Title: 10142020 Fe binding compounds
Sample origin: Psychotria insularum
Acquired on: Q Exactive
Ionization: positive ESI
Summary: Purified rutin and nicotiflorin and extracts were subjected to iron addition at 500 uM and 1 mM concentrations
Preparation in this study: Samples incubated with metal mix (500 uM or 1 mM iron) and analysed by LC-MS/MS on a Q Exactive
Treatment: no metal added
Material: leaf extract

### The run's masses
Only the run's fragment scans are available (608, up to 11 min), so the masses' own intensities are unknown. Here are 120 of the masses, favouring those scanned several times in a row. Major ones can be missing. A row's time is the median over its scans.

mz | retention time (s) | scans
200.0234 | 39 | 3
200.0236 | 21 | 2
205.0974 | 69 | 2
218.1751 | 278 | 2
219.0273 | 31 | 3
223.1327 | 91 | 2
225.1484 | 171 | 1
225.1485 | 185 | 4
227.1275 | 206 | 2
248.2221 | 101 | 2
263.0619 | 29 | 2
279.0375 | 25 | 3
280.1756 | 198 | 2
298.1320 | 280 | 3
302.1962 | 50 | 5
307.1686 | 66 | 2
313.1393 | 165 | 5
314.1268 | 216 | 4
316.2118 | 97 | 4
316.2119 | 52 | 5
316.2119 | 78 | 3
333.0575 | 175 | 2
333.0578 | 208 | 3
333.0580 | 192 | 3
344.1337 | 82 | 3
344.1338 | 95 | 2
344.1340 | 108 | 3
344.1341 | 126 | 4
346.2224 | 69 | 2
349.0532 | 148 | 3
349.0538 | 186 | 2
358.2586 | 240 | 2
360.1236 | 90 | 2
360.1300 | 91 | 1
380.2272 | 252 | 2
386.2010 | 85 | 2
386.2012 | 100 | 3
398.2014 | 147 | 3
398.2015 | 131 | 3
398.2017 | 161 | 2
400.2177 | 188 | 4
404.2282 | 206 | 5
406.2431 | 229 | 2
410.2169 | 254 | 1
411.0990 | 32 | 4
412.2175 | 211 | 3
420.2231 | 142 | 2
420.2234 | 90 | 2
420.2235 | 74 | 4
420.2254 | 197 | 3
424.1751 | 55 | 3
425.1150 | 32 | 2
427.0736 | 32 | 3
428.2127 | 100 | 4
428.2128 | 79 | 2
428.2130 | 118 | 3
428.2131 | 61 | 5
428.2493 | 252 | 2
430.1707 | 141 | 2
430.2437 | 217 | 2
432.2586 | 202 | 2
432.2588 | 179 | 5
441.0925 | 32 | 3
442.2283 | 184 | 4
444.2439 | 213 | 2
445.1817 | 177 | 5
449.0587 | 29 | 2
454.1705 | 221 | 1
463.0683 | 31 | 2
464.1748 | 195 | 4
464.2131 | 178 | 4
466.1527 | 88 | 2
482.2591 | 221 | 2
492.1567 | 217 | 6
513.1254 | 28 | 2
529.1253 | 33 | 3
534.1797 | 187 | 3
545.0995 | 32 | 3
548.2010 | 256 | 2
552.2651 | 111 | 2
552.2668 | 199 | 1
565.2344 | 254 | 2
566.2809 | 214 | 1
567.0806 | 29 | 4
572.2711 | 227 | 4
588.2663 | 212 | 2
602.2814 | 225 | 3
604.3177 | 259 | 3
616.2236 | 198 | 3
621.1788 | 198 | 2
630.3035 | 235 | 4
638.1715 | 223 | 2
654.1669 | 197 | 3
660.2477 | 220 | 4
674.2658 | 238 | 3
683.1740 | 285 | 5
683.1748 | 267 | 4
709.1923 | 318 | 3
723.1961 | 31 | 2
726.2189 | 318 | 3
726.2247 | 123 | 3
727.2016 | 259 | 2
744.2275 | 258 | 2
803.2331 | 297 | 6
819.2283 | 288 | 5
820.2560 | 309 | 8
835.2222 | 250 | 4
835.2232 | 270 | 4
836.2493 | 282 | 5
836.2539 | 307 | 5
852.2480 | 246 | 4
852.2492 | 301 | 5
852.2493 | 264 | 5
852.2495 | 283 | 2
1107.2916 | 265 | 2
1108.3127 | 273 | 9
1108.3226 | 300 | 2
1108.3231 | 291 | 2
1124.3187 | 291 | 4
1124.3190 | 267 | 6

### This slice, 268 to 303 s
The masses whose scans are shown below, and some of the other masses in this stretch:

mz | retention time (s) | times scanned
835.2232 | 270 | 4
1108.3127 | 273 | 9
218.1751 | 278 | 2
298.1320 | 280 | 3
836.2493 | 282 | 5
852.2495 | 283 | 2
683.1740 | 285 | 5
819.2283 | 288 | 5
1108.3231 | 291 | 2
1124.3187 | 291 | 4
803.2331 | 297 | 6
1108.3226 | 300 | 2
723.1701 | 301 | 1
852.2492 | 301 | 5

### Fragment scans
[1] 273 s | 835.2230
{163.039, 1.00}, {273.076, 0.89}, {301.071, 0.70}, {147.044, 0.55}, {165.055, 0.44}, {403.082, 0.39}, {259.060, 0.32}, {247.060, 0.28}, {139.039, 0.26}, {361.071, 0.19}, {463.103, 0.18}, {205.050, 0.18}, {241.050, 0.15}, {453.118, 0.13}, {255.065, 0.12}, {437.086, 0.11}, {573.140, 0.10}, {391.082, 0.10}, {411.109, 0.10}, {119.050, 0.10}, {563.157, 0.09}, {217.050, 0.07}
C45H39O16+; most likely C45H38O16 as [M+H]+. No structure assigned. Likely class: Flavonoids.
Chance of each structure for C45H38O16 [M+H]+:
Fisetinidol-(4beta->8)-catechin-(6->4beta)-ent-fisetinidol, Oc1ccc2c(c1)OC(c1ccc(O)c(O)c1)C(O)C2c1c(O)c2c(c(C3c4ccc(O)cc4OC(c4ccc(O)c(O)c4)C3O)c1O)OC(c1ccc(O)c(O)c1)C(O)C2, p=0.14
Oc1ccc(C2c3c(O)c(C4c5ccc(O)cc5OC(c5ccc(O)c(O)c5)C4O)c4c(c3OC(c3ccc(O)c(O)c3)C2O)CC(O)C(c2ccc(O)c(O)c2)O4)c(O)c1, p=0.07
Oc1ccc(C2c3c4c(c(O)c(C5c6ccc(O)cc6OC(c6ccc(O)c(O)c6)C5O)c3OC(c3ccc(O)c(O)c3)C2O)CC(O)C(c2ccc(O)c(O)c2)O4)c(O)c1, p=0.04
something else, p=0.75
Peak formulas, by exact mass:
119.050: C8H7O+
139.039: C7H7O3+
147.044: C9H7O2+
163.039: C9H7O3+
165.055: C9H9O3+
205.050: C11H9O4+
217.050: C12H9O4+
241.050: C14H9O4+
247.060: C13H11O5+
255.065: C15H11O4+
259.060: C14H11O5+
273.076: C15H13O5+
301.071: C16H13O6+
361.071: C21H13O6+
391.082: C22H15O7+
403.082: C23H15O7+
411.109: C22H19O8+
437.086: C23H17O9+
453.118: C24H21O9+
463.103: C25H19O9+
563.157: C30H27O11+
573.140: C31H25O11+

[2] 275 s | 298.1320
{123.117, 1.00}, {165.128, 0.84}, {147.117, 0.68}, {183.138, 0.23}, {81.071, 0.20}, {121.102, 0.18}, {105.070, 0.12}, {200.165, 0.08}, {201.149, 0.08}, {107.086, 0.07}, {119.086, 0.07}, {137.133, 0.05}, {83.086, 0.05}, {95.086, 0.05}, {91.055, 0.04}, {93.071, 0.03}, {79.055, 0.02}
Fragments with one fitting formula: 147.117 C11H15+, 137.133 C10H17+, 123.117 C9H15+, 121.102 C9H13+, 119.086 C9H11+, 107.086 C8H11+, 105.070 C8H9+, 81.071 C6H9+. Tentative formulas, best first: C14H21ClN3O2+ 0.16.

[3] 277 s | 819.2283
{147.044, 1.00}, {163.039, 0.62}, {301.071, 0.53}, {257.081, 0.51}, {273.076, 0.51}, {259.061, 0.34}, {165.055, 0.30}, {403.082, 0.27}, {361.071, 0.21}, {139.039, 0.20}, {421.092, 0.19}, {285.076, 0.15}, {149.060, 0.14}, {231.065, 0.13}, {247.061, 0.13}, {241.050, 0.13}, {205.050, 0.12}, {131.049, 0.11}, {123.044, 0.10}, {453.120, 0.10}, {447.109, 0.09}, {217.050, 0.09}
C45H39O15+; most likely C45H38O15 as [M+H]+. No structure assigned. Likely class: Flavonoids.
Chance of each structure for C45H38O15 [M+H]+:
Oc1ccc(C2c3c(O)c(C4CC(c5ccc(O)c(O)c5)Oc5cc(O)ccc54)c4c(c3OC(c3ccc(O)c(O)c3)C2O)CC(O)C(c2ccc(O)c(O)c2)O4)c(O)c1 (in silico), p=0.07
Oc1ccc(C2c3c4c(c(O)c(C5CC(c6ccc(O)c(O)c6)Oc6cc(O)ccc65)c3OC(c3ccc(O)c(O)c3)C2O)CC(O)C(c2ccc(O)c(O)c2)O4)c(O)c1 (in silico), p=0.03
something else, p=0.90
Peak formulas, by exact mass:
123.044: C7H7O2+
131.049: C9H7O+
139.039: C7H7O3+
147.044: C9H7O2+
149.060: C9H9O2+
163.039: C9H7O3+
165.055: C9H9O3+
205.050: C11H9O4+
217.050: C12H9O4+
231.065: C13H11O4+
241.050: C14H9O4+
247.061: C13H11O5+
257.081: C15H13O4+
259.061: C14H11O5+
273.076: C15H13O5+
285.076: C16H13O5+
301.071: C16H13O6+
361.071: C21H13O6+
403.082: C23H15O7+
421.092: C23H17O8+
447.109: C25H19O8+
453.120: C24H21O9+

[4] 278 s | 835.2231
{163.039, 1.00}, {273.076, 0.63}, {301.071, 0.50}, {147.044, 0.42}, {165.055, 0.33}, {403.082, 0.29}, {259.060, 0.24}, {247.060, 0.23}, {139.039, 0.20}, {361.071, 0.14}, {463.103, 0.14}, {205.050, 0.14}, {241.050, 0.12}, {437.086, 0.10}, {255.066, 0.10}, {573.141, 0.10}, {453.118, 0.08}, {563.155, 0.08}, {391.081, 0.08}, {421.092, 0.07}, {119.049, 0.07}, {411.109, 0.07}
C45H39O16+; most likely C45H38O16 as [M+H]+. No structure assigned. Likely class: Flavonoids.
Chance of each structure for C45H38O16 [M+H]+:
Fisetinidol-(4beta->8)-catechin-(6->4beta)-ent-fisetinidol, Oc1ccc2c(c1)OC(c1ccc(O)c(O)c1)C(O)C2c1c(O)c2c(c(C3c4ccc(O)cc4OC(c4ccc(O)c(O)c4)C3O)c1O)OC(c1ccc(O)c(O)c1)C(O)C2, p=0.14
Oc1ccc(C2c3c(O)c(C4c5ccc(O)cc5OC(c5ccc(O)c(O)c5)C4O)c4c(c3OC(c3ccc(O)c(O)c3)C2O)CC(O)C(c2ccc(O)c(O)c2)O4)c(O)c1, p=0.07
Oc1ccc(C2c3c4c(c(O)c(C5c6ccc(O)cc6OC(c6ccc(O)c(O)c6)C5O)c3OC(c3ccc(O)c(O)c3)C2O)CC(O)C(c2ccc(O)c(O)c2)O4)c(O)c1, p=0.04
something else, p=0.75
Peak formulas, by exact mass:
119.049: C8H7O+
139.039: C7H7O3+
147.044: C9H7O2+
163.039: C9H7O3+
165.055: C9H9O3+
205.050: C11H9O4+
241.050: C14H9O4+
247.060: C13H11O5+
255.066: C15H11O4+
259.060: C14H11O5+
273.076: C15H13O5+
301.071: C16H13O6+
361.071: C21H13O6+
391.081: C22H15O7+
403.082: C23H15O7+
411.109: C22H19O8+
421.092: C23H17O8+
437.086: C23H17O9+
453.118: C24H21O9+
463.103: C25H19O9+
563.155: C30H27O11+
573.141: C31H25O11+

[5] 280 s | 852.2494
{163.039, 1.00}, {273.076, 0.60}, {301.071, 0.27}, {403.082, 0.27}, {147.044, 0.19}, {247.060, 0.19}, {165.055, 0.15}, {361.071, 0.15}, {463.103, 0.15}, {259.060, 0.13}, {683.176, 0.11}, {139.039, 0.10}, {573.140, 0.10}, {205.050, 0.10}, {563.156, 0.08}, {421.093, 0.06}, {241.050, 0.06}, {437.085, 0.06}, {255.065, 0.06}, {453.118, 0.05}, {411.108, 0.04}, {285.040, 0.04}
C45H42NO16+; most likely C45H38O16 as [M+NH4]+. No structure assigned. Likely class: Flavonoids.
Chance of each structure for C45H38O16 [M+NH4]+:
Fisetinidol-(4beta->8)-catechin-(6->4beta)-ent-fisetinidol, Oc1ccc2c(c1)OC(c1ccc(O)c(O)c1)C(O)C2c1c(O)c2c(c(C3c4ccc(O)cc4OC(c4ccc(O)c(O)c4)C3O)c1O)OC(c1ccc(O)c(O)c1)C(O)C2, p=0.19
Oc1ccc(C2c3c(O)c(C4c5ccc(O)cc5OC(c5ccc(O)c(O)c5)C4O)c4c(c3OC(c3ccc(O)c(O)c3)C2O)CC(O)C(c2ccc(O)c(O)c2)O4)c(O)c1, p=0.10
Oc1ccc(C2c3c4c(c(O)c(C5c6ccc(O)cc6OC(c6ccc(O)c(O)c6)C5O)c3OC(c3ccc(O)c(O)c3)C2O)CC(O)C(c2ccc(O)c(O)c2)O4)c(O)c1, p=0.03
something else, p=0.68
Peak formulas, by exact mass:
139.039: C7H7O3+
147.044: C9H7O2+
163.039: C9H7O3+
165.055: C9H9O3+
205.050: C11H9O4+
241.050: C14H9O4+
247.060: C13H11O5+
255.065: C15H11O4+
259.060: C14H11O5+
273.076: C15H13O5+
301.071: C16H13O6+
361.071: C21H13O6+
403.082: C23H15O7+
411.108: C22H19O8+
421.093: C23H17O8+
453.118: C24H21O9+
463.103: C25H19O9+
563.156: C30H27O11+
573.140: C31H25O11+
683.176: C37H31O13+ (C8H11NO3 lost)

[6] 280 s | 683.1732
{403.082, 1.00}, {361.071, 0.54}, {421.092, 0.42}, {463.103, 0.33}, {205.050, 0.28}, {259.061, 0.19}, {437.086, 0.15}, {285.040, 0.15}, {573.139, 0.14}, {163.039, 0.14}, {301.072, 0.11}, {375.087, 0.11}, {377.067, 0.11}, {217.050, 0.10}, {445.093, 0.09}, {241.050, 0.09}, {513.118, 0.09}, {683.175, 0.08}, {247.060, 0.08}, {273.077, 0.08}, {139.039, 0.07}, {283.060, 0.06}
Tentative formulas, best first: C30H36O16P+ 0.26.

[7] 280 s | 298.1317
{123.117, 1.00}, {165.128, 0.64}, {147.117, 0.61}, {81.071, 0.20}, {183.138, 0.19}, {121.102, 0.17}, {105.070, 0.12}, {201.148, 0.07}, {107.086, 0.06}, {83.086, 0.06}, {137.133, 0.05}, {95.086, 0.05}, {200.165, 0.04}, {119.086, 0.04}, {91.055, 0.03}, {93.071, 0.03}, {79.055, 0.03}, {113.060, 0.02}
Fragments with one fitting formula: 147.117 C11H15+, 137.133 C10H17+, 123.117 C9H15+, 121.102 C9H13+, 107.086 C8H11+, 105.070 C8H9+, 83.086 C6H11+, 81.071 C6H9+. Tentative formulas, best first: C14H21ClN3O2+ 0.28.

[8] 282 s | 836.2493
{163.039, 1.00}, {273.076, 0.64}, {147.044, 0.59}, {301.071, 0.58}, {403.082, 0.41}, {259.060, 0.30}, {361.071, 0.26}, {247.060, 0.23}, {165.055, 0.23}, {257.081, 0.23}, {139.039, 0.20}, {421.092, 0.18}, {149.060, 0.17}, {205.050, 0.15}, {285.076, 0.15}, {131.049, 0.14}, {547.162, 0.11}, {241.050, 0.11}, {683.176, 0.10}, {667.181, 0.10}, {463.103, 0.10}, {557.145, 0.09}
C45H42NO15+; most likely C45H38O15 as [M+NH4]+. No structure assigned. A better scan would help confirm this.
Peak formulas, by exact mass:
131.049: C9H7O+
139.039: C7H7O3+
147.044: C9H7O2+
149.060: C9H9O2+
163.039: C9H7O3+
165.055: C9H9O3+
205.050: C11H9O4+
241.050: C14H9O4+
247.060: C13H11O5+
257.081: C15H13O4+
259.060: C14H11O5+
273.076: C15H13O5+
285.076: C16H13O5+
301.071: C16H13O6+
361.071: C21H13O6+
403.082: C23H15O7+
421.092: C23H17O8+
463.103: C25H19O9+
547.162: C30H27O10+
557.145: C31H25O10+
667.181: C37H31O12+ (C8H11NO3 lost)
683.176: C37H31O13+ (C8H11NO2 lost)

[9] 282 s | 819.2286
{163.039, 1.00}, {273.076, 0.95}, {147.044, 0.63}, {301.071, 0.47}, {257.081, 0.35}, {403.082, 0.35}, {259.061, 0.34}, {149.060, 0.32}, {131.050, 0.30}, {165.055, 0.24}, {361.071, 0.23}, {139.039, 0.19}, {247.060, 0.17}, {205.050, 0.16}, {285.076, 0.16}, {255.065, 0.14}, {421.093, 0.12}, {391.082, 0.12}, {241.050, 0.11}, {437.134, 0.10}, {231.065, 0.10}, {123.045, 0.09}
C45H39O15+; most likely C45H38O15 as [M+H]+. No structure assigned.
Chance of each structure for C45H38O15 [M+H]+:
Oc1ccc(C2c3c(O)c(C4CC(c5ccc(O)c(O)c5)Oc5cc(O)ccc54)c4c(c3OC(c3ccc(O)c(O)c3)C2O)CC(O)C(c2ccc(O)c(O)c2)O4)c(O)c1 (in silico), p=0.07
Oc1ccc(C2c3c4c(c(O)c(C5CC(c6ccc(O)c(O)c6)Oc6cc(O)ccc65)c3OC(c3ccc(O)c(O)c3)C2O)CC(O)C(c2ccc(O)c(O)c2)O4)c(O)c1 (in silico), p=0.03
something else, p=0.90
Peak formulas, by exact mass:
123.045: C7H7O2+
131.050: C9H7O+
139.039: C7H7O3+
147.044: C9H7O2+
149.060: C9H9O2+
163.039: C9H7O3+
165.055: C9H9O3+
205.050: C11H9O4+
231.065: C13H11O4+
241.050: C14H9O4+
247.060: C13H11O5+
255.065: C15H11O4+
257.081: C15H13O4+
259.061: C14H11O5+
273.076: C15H13O5+
285.076: C16H13O5+
301.071: C16H13O6+
361.071: C21H13O6+
391.082: C22H15O7+
403.082: C23H15O7+
421.093: C23H17O8+

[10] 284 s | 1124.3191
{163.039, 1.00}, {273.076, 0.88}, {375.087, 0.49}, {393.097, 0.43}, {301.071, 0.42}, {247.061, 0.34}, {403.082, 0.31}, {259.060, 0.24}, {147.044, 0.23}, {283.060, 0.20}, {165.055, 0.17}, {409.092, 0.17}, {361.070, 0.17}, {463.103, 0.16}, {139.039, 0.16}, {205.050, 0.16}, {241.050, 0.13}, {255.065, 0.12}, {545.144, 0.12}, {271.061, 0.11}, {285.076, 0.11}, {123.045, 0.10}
C60H54NO21+; most likely C60H50O21 as [M+NH4]+. No structure assigned. Likely class: Flavonoids.
Chance of each structure for C60H50O21 [M+NH4]+:
Oc1ccc2c(c1)OC(c1ccc(O)c(O)c1)C(O)C2c1cc2c(cc1O)OC(c1ccc(O)c(O)c1)C(O)C2c1c(O)c(C2c3ccc(O)cc3OC(c3ccc(O)c(O)c3)C2O)c(O)c2c1OC(c1ccc(O)c(O)c1)C(O)C2, p=0.14
Oc1ccc2c(c1)OC(c1ccc(O)c(O)c1)C(O)C2c1cc2c(cc1O)OC(c1ccc(O)c(O)c1)C(O)C2c1cc2c(cc1O)OC(c1ccc(O)c(O)c1)C(O)C2c1c(O)cc2c(c1O)CC(O)C(c1ccc(O)c(O)c1)O2, p=0.07
Oc1ccc2c(c1)OC(c1ccc(O)c(O)c1)C(O)C2c1cc2c(cc1O)OC(c1ccc(O)c(O)c1)C(O)C2c1c(O)c2c(c(C3c4ccc(O)cc4OC(c4ccc(O)c(O)c4)C3O)c1O)OC(c1ccc(O)c(O)c1)C(O)C2, p=0.04
something else, p=0.75
Peak formulas, by exact mass:
123.045: C7H7O2+
139.039: C7H7O3+
147.044: C9H7O2+
163.039: C9H7O3+
165.055: C9H9O3+
205.050: C11H9O4+
241.050: C14H9O4+
247.061: C13H11O5+
255.065: C15H11O4+
259.060: C14H11O5+
271.061: C15H11O5+
273.076: C15H13O5+
283.060: C16H11O5+
285.076: C16H13O5+
301.071: C16H13O6+
361.070: C21H13O6+
375.087: C22H15O6+
393.097: C22H17O7+
403.082: C23H15O7+
409.092: C22H17O8+
463.103: C25H19O9+

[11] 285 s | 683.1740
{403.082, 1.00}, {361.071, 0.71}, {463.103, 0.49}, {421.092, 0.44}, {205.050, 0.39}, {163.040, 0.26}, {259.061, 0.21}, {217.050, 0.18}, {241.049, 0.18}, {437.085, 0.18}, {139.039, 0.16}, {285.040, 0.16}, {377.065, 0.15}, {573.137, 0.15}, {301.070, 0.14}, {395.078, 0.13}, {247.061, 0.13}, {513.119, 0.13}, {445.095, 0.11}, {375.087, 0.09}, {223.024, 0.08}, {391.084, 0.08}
Tentative formulas, best first: C30H36O16P+ 0.25.

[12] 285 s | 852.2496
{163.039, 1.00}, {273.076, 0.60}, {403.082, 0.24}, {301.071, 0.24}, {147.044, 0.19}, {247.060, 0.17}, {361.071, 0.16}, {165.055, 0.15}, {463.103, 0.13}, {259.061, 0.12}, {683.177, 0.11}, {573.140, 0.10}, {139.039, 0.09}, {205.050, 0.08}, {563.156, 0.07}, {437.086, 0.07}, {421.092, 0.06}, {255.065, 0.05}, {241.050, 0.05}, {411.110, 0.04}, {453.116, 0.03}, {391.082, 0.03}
C45H42NO16+; most likely C45H38O16 as [M+NH4]+. No structure assigned. Likely class: Flavonoids.
Chance of each structure for C45H38O16 [M+NH4]+:
Fisetinidol-(4beta->8)-catechin-(6->4beta)-ent-fisetinidol, Oc1ccc2c(c1)OC(c1ccc(O)c(O)c1)C(O)C2c1c(O)c2c(c(C3c4ccc(O)cc4OC(c4ccc(O)c(O)c4)C3O)c1O)OC(c1ccc(O)c(O)c1)C(O)C2, p=0.19
Oc1ccc(C2c3c(O)c(C4c5ccc(O)cc5OC(c5ccc(O)c(O)c5)C4O)c4c(c3OC(c3ccc(O)c(O)c3)C2O)CC(O)C(c2ccc(O)c(O)c2)O4)c(O)c1, p=0.10
Oc1ccc(C2c3c4c(c(O)c(C5c6ccc(O)cc6OC(c6ccc(O)c(O)c6)C5O)c3OC(c3ccc(O)c(O)c3)C2O)CC(O)C(c2ccc(O)c(O)c2)O4)c(O)c1, p=0.03
something else, p=0.68
Peak formulas, by exact mass:
139.039: C7H7O3+
147.044: C9H7O2+
163.039: C9H7O3+
165.055: C9H9O3+
205.050: C11H9O4+
241.050: C14H9O4+
247.060: C13H11O5+
255.065: C15H11O4+
259.061: C14H11O5+
273.076: C15H13O5+
301.071: C16H13O6+
361.071: C21H13O6+
403.082: C23H15O7+
411.110: C22H19O8+
421.092: C23H17O8+
437.086: C23H17O9+
463.103: C25H19O9+
563.156: C30H27O11+
573.140: C31H25O11+
683.177: C37H31O13+ (C8H11NO3 lost)

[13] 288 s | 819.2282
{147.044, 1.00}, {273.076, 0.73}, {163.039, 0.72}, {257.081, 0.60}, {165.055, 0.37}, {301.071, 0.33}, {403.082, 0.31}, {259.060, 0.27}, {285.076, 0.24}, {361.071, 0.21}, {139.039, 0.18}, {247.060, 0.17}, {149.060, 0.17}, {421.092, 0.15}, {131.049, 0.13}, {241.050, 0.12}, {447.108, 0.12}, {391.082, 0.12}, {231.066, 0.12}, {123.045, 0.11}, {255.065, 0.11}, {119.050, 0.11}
C45H39O15+; most likely C45H38O15 as [M+H]+. No structure assigned. Likely class: Flavonoids.
Chance of each structure for C45H38O15 [M+H]+:
Oc1ccc(C2c3c(O)c(C4CC(c5ccc(O)c(O)c5)Oc5cc(O)ccc54)c4c(c3OC(c3ccc(O)c(O)c3)C2O)CC(O)C(c2ccc(O)c(O)c2)O4)c(O)c1 (in silico), p=0.07
Oc1ccc(C2c3c4c(c(O)c(C5CC(c6ccc(O)c(O)c6)Oc6cc(O)ccc65)c3OC(c3ccc(O)c(O)c3)C2O)CC(O)C(c2ccc(O)c(O)c2)O4)c(O)c1 (in silico), p=0.03
something else, p=0.90
Peak formulas, by exact mass:
119.050: C8H7O+
123.045: C7H7O2+
131.049: C9H7O+
139.039: C7H7O3+
147.044: C9H7O2+
149.060: C9H9O2+
163.039: C9H7O3+
165.055: C9H9O3+
231.066: C13H11O4+
241.050: C14H9O4+
247.060: C13H11O5+
255.065: C15H11O4+
257.081: C15H13O4+
259.060: C14H11O5+
273.076: C15H13O5+
285.076: C16H13O5+
301.071: C16H13O6+
361.071: C21H13O6+
391.082: C22H15O7+
403.082: C23H15O7+
421.092: C23H17O8+
447.108: C25H19O8+

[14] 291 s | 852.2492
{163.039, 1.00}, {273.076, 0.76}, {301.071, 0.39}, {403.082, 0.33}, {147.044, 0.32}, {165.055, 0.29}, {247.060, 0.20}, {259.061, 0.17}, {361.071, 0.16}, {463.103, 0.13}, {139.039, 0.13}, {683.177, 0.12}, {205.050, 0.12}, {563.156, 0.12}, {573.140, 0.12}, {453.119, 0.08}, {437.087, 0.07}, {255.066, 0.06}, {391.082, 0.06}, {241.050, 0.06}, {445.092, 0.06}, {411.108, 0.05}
C45H42NO16+; most likely C45H38O16 as [M+NH4]+. No structure assigned. Likely class: Flavonoids.
Chance of each structure for C45H38O16 [M+NH4]+:
Fisetinidol-(4beta->8)-catechin-(6->4beta)-ent-fisetinidol, Oc1ccc2c(c1)OC(c1ccc(O)c(O)c1)C(O)C2c1c(O)c2c(c(C3c4ccc(O)cc4OC(c4ccc(O)c(O)c4)C3O)c1O)OC(c1ccc(O)c(O)c1)C(O)C2, p=0.19
Oc1ccc(C2c3c(O)c(C4c5ccc(O)cc5OC(c5ccc(O)c(O)c5)C4O)c4c(c3OC(c3ccc(O)c(O)c3)C2O)CC(O)C(c2ccc(O)c(O)c2)O4)c(O)c1, p=0.10
Oc1ccc(C2c3c4c(c(O)c(C5c6ccc(O)cc6OC(c6ccc(O)c(O)c6)C5O)c3OC(c3ccc(O)c(O)c3)C2O)CC(O)C(c2ccc(O)c(O)c2)O4)c(O)c1, p=0.03
something else, p=0.68
Peak formulas, by exact mass:
139.039: C7H7O3+
147.044: C9H7O2+
163.039: C9H7O3+
165.055: C9H9O3+
205.050: C11H9O4+
241.050: C14H9O4+
247.060: C13H11O5+
255.066: C15H11O4+
259.061: C14H11O5+
273.076: C15H13O5+
301.071: C16H13O6+
361.071: C21H13O6+
391.082: C22H15O7+
403.082: C23H15O7+
411.108: C22H19O8+
437.087: C23H17O9+
445.092: C25H17O8+
453.119: C24H21O9+
463.103: C25H19O9+
563.156: C30H27O11+
573.140: C31H25O11+
683.177: C37H31O13+ (C8H11NO3 lost)

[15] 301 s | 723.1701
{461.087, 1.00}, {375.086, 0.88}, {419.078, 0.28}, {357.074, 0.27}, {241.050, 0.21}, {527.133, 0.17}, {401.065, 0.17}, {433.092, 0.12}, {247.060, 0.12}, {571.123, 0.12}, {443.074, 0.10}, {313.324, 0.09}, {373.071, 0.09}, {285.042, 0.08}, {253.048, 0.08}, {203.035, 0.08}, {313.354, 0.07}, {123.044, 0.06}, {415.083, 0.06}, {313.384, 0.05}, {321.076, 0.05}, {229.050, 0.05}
Tentative formulas, best first: C37H32NaO14+ 0.08.

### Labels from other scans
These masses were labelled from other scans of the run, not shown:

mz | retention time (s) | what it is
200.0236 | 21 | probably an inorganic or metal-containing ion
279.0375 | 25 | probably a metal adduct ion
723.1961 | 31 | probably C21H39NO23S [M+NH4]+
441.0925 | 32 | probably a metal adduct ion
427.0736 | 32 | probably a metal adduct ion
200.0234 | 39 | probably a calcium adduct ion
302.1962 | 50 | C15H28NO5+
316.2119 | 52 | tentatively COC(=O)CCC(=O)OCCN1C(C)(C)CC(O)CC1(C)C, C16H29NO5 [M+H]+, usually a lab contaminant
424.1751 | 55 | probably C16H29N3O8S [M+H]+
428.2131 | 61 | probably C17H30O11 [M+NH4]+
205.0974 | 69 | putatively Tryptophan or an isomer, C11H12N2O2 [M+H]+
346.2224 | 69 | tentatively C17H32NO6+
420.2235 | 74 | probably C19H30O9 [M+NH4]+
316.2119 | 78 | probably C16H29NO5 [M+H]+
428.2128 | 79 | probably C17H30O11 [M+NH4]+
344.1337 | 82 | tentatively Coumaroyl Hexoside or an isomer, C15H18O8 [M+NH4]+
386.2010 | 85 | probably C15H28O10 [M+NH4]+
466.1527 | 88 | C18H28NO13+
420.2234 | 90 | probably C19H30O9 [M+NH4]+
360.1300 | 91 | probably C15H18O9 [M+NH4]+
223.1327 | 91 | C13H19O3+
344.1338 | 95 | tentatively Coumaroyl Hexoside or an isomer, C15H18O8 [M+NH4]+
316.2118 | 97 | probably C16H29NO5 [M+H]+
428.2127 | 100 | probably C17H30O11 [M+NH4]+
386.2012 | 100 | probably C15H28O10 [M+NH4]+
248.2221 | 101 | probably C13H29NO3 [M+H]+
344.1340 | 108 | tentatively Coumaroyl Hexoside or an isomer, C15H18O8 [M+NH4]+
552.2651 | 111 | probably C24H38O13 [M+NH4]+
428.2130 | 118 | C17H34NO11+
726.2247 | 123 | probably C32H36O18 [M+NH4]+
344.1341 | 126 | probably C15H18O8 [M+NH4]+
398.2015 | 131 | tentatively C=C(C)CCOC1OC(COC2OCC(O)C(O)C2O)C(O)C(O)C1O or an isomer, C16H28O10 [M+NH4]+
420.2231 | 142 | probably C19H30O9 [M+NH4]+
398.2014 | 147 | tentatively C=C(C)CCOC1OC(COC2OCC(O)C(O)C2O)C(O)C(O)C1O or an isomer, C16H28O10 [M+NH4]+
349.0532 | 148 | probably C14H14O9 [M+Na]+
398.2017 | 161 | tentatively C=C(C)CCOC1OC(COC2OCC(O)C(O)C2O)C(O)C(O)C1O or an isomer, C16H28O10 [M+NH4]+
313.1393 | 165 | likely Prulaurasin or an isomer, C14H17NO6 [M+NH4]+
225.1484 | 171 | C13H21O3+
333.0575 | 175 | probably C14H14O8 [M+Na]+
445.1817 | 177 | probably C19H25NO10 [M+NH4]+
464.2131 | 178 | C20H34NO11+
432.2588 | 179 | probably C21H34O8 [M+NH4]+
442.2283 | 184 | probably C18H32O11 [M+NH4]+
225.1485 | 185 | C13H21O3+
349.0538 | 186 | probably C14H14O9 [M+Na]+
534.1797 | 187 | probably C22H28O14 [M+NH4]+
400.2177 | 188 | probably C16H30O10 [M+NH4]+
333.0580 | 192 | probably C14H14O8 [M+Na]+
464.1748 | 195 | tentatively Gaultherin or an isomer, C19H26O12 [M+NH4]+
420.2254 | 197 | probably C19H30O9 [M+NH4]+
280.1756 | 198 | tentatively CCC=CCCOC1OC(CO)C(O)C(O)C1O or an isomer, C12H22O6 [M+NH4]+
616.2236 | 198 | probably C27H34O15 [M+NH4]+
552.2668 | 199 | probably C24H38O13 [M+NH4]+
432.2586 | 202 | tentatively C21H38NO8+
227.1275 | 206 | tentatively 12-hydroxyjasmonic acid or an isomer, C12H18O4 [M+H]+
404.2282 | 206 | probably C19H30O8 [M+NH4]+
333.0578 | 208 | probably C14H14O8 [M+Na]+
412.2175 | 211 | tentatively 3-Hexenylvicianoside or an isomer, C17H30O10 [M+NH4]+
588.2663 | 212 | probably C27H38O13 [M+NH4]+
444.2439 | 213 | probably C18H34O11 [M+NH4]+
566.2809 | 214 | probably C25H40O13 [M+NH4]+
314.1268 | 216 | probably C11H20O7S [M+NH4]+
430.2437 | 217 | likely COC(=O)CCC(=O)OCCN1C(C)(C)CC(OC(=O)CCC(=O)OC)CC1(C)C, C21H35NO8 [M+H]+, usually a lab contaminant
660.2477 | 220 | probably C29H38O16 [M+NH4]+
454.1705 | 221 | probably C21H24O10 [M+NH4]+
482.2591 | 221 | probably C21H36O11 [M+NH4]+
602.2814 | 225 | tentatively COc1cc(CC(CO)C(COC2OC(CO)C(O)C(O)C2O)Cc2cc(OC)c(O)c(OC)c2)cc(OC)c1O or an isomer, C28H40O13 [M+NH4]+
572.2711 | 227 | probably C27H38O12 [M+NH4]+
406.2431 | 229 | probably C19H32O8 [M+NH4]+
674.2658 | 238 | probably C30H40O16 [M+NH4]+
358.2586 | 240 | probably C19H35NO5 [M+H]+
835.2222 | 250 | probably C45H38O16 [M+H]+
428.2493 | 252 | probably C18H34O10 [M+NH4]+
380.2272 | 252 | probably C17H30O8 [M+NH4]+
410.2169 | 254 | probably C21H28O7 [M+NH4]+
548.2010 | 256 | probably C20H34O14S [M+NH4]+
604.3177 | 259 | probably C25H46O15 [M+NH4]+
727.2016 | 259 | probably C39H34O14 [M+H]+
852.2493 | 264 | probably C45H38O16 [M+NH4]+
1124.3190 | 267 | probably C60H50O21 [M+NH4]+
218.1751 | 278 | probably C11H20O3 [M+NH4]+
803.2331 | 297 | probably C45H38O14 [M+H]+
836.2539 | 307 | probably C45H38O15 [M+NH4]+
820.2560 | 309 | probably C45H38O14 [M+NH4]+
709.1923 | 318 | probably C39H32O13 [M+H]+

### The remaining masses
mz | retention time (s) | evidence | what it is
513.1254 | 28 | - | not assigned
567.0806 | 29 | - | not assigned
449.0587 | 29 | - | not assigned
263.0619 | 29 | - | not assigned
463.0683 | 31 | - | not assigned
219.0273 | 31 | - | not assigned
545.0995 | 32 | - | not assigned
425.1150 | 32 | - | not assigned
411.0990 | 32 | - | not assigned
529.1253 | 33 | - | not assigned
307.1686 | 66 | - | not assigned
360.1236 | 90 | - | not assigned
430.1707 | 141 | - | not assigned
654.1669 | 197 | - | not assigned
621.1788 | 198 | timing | probably [M+Na]+ of the molecule that gives 616.2236 (C27H34O15)
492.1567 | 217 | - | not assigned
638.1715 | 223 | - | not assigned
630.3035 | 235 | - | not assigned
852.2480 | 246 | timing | probably [M+NH4]+ of the molecule that gives 835.2222 (C45H38O16)
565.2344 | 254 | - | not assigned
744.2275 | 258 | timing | probably [M+NH4]+ of the molecule that gives 727.2016 (C39H34O14)
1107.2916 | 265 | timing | probably [M+H]+ of the molecule that gives 1124.3190 (C60H50O21)
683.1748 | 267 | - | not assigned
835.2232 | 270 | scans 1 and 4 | probably C45H38O16 [M+H]+
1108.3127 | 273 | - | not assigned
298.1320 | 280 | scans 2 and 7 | not assigned
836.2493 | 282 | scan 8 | probably C45H38O15 [M+NH4]+
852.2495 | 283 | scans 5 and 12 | probably C45H38O16 [M+NH4]+
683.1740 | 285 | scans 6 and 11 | not assigned
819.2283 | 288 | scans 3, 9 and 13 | probably C45H38O15 [M+H]+
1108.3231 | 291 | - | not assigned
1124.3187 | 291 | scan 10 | probably C60H50O21 [M+NH4]+
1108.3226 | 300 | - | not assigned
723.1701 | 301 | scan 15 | not assigned
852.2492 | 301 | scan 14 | probably C45H38O16 [M+NH4]+
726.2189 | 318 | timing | probably [M+NH4]+ of the molecule that gives 709.1923 (C39H32O13)

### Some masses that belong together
- At 198 s, 2 masses probably come from one molecule, C27H34O15: 616.2236 [M+NH4]+ and 621.1788 [M+Na]+.
- At 250 s, 2 masses probably come from one molecule, C45H38O16: 835.2222 [M+H]+ and 852.2480 [M+NH4]+.
- At 259 s, 2 masses probably come from one molecule, C39H34O14: 727.2016 [M+H]+ and 744.2275 [M+NH4]+.
- At 267 s, 2 masses probably come from one molecule, C60H50O21: 1124.3190 [M+NH4]+ and 1107.2916 [M+H]+.
- At 318 s, 2 masses probably come from one molecule, C39H32O13: 709.1923 [M+H]+ and 726.2189 [M+NH4]+.